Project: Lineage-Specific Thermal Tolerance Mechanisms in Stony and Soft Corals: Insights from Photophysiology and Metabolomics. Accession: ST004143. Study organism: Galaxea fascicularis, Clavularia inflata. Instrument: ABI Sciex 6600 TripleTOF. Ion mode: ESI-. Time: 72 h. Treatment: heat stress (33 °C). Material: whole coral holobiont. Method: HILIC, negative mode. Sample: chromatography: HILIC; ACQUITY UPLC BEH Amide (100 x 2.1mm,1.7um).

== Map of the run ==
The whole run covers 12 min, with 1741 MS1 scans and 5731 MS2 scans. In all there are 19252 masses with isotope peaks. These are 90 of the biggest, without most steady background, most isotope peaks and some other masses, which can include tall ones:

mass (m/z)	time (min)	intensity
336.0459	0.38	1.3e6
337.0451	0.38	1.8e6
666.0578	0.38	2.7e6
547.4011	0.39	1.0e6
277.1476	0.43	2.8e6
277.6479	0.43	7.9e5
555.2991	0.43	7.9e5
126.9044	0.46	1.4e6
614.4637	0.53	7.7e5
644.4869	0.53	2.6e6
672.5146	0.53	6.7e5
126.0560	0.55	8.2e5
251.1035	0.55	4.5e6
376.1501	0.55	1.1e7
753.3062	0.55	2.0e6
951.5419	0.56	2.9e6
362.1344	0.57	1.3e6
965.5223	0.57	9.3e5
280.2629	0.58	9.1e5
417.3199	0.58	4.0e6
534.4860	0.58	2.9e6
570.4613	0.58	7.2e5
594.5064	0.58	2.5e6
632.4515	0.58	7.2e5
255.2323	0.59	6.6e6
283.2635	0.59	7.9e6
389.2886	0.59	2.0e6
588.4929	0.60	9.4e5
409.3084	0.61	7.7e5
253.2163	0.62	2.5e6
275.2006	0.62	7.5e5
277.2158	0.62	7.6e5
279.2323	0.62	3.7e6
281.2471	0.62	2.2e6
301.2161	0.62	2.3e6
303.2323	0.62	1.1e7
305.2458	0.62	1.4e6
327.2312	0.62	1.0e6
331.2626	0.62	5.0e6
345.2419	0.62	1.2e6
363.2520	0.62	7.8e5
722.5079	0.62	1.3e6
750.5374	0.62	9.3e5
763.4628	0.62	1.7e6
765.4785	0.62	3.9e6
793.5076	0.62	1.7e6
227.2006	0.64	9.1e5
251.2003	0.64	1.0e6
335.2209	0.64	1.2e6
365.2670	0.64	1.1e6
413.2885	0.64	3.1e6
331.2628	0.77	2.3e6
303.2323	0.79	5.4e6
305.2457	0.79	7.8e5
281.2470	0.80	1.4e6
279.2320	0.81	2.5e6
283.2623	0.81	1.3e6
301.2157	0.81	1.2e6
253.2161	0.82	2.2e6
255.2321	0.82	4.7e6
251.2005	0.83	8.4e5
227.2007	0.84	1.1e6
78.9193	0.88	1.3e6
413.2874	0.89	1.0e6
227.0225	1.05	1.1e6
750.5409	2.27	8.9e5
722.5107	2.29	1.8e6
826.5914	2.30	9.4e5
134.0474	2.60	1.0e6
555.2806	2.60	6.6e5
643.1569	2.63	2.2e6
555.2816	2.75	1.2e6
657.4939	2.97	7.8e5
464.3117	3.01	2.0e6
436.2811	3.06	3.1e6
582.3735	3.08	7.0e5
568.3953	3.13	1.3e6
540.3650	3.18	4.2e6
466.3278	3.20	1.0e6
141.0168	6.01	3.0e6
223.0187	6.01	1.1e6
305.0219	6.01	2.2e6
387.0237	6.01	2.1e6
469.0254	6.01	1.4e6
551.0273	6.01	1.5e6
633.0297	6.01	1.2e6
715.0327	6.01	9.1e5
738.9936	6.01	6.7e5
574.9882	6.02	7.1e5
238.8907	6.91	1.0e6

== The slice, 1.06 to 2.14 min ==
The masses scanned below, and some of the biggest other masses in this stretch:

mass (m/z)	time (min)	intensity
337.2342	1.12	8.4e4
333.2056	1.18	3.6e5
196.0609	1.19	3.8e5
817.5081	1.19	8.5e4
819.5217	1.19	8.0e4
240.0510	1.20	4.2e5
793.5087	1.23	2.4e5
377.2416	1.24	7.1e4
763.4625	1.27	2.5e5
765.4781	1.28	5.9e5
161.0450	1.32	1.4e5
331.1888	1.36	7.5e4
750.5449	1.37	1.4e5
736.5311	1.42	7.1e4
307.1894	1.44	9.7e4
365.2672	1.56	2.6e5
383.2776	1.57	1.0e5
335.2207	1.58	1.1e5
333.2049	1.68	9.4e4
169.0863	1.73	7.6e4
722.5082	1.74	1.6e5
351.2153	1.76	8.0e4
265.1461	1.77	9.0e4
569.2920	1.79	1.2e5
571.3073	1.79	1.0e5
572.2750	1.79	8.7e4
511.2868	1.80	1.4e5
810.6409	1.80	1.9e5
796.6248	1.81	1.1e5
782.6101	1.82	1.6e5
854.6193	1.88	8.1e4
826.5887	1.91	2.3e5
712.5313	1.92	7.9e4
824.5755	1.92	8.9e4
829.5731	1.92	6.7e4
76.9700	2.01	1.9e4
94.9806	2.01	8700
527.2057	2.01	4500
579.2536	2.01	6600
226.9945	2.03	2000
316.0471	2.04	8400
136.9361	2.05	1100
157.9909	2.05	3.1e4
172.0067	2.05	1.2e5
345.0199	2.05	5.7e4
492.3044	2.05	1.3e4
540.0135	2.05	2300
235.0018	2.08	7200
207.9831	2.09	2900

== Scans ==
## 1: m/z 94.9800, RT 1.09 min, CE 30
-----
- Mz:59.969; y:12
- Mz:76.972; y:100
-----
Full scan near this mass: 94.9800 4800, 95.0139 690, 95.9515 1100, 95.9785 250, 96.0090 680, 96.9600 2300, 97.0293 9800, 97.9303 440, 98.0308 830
Composition CH3O3S-; not identified further. A better scan would help confirm this.
Chance of each structure for CH4O3S [M-H]-:
- Methanesulfonic acid, CS(=O)(=O)O: 0.11
- hydroxymethanesulfinic acid, O=S(O)CO: 0.03
- sulfanylmethanetriol, OC(O)(O)S: 0.03
- none of these: 0.83
Assigned peaks:
- 76.972: CHO2S-

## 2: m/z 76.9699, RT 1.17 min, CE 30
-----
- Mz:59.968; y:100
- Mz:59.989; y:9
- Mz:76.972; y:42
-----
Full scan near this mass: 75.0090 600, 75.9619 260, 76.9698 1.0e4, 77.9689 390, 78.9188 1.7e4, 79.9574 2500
Composition CHO2S-; not identified further. This ion alone may not settle the call.

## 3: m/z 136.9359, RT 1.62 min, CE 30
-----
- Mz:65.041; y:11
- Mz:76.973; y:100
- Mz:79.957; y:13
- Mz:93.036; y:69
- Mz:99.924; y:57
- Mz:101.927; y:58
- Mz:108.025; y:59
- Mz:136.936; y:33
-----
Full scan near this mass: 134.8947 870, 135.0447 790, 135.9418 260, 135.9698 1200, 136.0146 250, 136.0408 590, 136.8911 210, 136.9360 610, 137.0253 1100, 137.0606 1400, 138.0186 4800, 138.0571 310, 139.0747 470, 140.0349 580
Likely inorganic or metal-containing ion. The spectrum may be mixed.

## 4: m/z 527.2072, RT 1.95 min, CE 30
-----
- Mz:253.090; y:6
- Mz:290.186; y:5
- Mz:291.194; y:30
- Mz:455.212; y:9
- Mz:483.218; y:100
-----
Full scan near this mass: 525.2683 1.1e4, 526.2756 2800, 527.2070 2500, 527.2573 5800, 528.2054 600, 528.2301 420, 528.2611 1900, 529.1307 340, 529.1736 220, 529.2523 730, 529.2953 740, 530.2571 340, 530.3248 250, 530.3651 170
Neutral losses: CO2 to 483.218. Candidate ion formulas, none certain: C20H35N2O14- 0.19. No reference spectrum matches. The spectrum may be mixed.

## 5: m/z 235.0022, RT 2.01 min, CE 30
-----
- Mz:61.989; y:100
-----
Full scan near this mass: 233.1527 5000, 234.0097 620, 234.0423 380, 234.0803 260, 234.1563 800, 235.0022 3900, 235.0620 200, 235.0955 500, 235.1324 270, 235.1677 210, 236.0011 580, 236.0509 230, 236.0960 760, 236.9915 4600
Candidate ion formulas, none certain: C6H7N2O6S- 0.70. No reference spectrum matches.

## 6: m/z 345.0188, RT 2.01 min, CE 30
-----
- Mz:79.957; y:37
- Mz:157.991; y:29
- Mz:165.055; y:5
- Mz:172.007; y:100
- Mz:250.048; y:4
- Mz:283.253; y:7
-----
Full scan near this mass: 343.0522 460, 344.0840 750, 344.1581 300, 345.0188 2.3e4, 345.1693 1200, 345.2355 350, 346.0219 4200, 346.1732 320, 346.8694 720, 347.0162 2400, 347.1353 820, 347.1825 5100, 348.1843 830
Possibly a dimer of the ion at 172.007. Candidate ion formulas, none certain: C12H13N2O6S2- 0.10. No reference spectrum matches.

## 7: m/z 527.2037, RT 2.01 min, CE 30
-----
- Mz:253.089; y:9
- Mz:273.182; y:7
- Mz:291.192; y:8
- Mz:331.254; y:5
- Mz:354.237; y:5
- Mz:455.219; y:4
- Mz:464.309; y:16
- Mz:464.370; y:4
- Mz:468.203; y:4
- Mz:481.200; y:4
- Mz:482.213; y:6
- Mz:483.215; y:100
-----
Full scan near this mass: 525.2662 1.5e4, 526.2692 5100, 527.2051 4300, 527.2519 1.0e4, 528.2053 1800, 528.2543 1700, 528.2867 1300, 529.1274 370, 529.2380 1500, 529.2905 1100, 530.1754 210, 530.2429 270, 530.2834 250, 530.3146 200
Neutral losses: CO2 to 483.215. Candidate ion formulas, none certain: C24H35N2O9S- 0.13. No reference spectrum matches. The spectrum may be mixed.

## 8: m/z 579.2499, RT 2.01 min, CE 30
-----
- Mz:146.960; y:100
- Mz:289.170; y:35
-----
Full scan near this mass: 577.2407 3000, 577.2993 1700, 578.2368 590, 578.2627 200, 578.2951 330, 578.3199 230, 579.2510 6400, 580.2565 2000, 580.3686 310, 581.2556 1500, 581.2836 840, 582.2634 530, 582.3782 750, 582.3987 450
Tentative composition C27H44ClO11-. This ion alone may not settle the call.

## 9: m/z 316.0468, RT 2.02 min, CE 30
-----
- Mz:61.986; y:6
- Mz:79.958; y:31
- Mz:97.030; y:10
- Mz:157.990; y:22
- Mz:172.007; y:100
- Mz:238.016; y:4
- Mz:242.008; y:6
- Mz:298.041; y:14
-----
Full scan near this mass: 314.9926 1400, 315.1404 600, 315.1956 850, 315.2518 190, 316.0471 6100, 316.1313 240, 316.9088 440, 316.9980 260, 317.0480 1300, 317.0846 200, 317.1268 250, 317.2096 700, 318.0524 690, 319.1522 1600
Candidate ion formulas, none certain: C12H14NO7S- 0.77. If right, neutral C12H15NO7S, [M-H]-. Under C12H14NO7S-: peaks explained: 298.041 C12H12NO6S-, 172.007 C6H6NO3S-, 157.990 C5H4NO3S-, 97.030 C5H5O2-. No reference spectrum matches.

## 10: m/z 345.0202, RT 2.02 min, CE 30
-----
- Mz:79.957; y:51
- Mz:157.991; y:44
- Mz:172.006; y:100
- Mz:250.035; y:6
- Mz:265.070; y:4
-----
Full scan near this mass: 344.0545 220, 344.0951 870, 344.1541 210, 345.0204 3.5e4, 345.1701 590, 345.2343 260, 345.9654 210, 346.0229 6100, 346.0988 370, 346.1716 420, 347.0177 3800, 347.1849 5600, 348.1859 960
Possibly a dimer of the ion at 172.006. Candidate ion formulas, none certain: C12H13N2O6S2- 0.54. If right, neutral C12H14N2O6S2, [M-H]-. Under C12H13N2O6S2-: peaks explained: 250.035 C11H8NO6-, 172.006 C6H6NO3S-, 157.991 C5H4NO3S-. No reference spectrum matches.

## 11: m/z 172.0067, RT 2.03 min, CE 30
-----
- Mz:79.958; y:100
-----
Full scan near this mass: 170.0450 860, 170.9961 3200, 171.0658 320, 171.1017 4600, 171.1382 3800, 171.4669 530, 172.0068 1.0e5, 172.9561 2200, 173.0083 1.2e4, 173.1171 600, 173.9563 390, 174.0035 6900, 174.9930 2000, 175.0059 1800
Likely inorganic or metal-containing ion.

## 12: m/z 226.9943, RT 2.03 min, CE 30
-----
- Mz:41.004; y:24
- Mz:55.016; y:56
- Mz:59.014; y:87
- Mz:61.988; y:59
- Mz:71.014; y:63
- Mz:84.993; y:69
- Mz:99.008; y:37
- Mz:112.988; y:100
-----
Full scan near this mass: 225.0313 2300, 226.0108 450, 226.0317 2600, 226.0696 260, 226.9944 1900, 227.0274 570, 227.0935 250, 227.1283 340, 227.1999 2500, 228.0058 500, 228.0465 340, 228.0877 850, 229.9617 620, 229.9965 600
Small ions: 41.004 C2HO-. No confident formula. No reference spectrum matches. The spectrum may be mixed.

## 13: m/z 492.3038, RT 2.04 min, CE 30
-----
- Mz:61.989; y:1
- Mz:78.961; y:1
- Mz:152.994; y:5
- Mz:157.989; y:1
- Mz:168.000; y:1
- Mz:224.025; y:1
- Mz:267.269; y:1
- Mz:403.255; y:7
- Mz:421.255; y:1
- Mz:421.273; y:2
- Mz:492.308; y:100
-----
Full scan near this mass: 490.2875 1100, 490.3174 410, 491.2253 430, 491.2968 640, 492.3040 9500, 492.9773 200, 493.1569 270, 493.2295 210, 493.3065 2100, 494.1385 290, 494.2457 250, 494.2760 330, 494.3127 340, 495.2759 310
Tentative composition C24H47NO7P-. A better scan would help confirm this.

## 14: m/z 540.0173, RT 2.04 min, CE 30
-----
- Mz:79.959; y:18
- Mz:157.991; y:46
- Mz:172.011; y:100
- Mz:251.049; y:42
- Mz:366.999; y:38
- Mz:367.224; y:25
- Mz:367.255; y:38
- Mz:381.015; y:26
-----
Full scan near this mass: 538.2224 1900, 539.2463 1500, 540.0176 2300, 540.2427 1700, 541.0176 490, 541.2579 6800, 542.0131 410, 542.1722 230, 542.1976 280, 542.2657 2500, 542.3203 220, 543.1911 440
Tentative composition C20H18N3O9S3-.

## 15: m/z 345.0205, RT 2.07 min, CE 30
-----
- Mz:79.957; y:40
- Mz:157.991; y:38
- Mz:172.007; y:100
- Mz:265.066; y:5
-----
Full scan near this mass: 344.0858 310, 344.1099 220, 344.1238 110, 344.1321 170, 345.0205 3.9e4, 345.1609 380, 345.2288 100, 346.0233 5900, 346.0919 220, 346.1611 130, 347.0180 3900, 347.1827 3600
Possibly a dimer of the ion at 172.007. Candidate ion formulas, none certain: C12H13N2O6S2- 0.51. If right, neutral C12H14N2O6S2, [M-H]-. Under C12H13N2O6S2-: assigned ions: 265.066 C12H13N2O3S-, 172.007 C6H6NO3S-, 157.991 C5H4NO3S-. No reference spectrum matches.

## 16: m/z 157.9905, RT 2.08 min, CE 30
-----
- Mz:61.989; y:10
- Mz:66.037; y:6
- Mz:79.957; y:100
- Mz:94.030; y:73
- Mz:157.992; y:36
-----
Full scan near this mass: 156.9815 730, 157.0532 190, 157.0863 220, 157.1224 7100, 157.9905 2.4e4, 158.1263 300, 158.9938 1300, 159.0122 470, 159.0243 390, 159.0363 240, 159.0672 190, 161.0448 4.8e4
Composition C5H4NO3S-; not identified further.
Assigned peaks:
- 157.992: C5H4NO3S- (precursor)
- 94.030: C5H4NO-

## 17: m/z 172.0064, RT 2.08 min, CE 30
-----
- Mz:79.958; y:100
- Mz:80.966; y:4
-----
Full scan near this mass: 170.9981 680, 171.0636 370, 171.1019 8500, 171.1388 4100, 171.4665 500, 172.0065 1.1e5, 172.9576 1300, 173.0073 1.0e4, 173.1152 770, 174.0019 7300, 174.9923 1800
Ion C6H6NO3S-, likely [M-H]- of C6H7NO3S; structure open.
Chance of each structure for C6H7NO3S [M-H]-:
- Metanilic acid, Nc1cccc(S(=O)(=O)O)c1: 0.31
- Sulfanilic acid, Nc1ccc(S(=O)(=O)O)cc1: 0.17
- Aniline-2-sulfonic acid, Nc1ccccc1S(=O)(=O)O: 0.11
- 7-azabicyclo[2.2.1]hepta-2,5-diene-2-sulfonic acid, O=S(=O)(O)C1=CC2C=CC1N2: 0.03
- none of these: 0.38
Assigned peaks:
- 80.966: HO3S-

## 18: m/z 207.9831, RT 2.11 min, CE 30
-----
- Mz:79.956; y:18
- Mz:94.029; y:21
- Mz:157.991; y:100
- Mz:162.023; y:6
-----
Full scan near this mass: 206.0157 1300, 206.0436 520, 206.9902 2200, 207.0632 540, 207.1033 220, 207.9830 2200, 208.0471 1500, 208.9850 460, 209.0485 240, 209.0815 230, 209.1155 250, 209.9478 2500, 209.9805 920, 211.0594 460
Comes out with scan 17, and together they fit one molecule, C6H7NO3S, as [M-H]- there and [M+Cl]- here. Going by this scan only: No confident formula. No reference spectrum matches.

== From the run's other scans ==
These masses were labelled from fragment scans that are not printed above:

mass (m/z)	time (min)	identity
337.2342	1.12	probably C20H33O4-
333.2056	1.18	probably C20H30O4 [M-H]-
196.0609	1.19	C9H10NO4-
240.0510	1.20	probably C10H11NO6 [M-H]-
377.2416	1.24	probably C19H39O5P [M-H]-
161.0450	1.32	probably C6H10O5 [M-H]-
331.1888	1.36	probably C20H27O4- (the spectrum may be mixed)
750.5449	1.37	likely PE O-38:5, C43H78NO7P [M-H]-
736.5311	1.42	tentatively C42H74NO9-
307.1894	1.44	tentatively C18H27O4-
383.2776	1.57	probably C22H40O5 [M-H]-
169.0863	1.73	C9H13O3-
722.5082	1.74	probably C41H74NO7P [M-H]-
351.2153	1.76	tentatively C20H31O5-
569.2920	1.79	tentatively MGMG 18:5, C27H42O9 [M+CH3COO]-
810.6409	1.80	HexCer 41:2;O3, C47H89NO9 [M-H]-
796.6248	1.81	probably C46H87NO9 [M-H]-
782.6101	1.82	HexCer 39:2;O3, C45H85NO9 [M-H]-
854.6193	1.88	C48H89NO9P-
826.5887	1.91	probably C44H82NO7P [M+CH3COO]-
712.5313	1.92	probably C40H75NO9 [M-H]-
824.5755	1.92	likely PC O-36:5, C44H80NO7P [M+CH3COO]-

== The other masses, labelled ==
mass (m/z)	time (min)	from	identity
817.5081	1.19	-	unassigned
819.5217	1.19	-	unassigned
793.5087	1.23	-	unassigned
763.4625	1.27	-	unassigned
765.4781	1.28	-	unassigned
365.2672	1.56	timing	probably [M-H-H2O]- of the molecule that gives 383.2776 (C22H40O5)
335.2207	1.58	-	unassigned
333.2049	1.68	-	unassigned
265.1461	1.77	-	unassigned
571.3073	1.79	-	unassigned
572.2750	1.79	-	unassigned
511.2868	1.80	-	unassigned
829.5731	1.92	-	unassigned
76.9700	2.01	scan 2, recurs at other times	probably CHO2S- (perhaps background, or a peak's tail)
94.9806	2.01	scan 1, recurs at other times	probably CH3O3S- (perhaps background, or a peak's tail)
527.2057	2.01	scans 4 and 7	unassigned
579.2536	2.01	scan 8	tentatively C27H44ClO11-
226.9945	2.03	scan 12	unassigned
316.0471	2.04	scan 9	unassigned
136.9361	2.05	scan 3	probably an inorganic or metal-containing ion
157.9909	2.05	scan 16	C5H4NO3S-
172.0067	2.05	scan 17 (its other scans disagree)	probably C6H7NO3S [M-H]-
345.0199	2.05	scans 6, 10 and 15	unassigned
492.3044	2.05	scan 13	tentatively C24H47NO7P-
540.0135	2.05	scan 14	tentatively C20H18N3O9S3-
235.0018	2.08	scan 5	unassigned
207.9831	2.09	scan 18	unassigned

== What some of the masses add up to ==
- At 1.57 min, 2 masses probably come from one molecule, C22H40O5: 383.2776 [M-H]- and 365.2672 [M-H-H2O]-.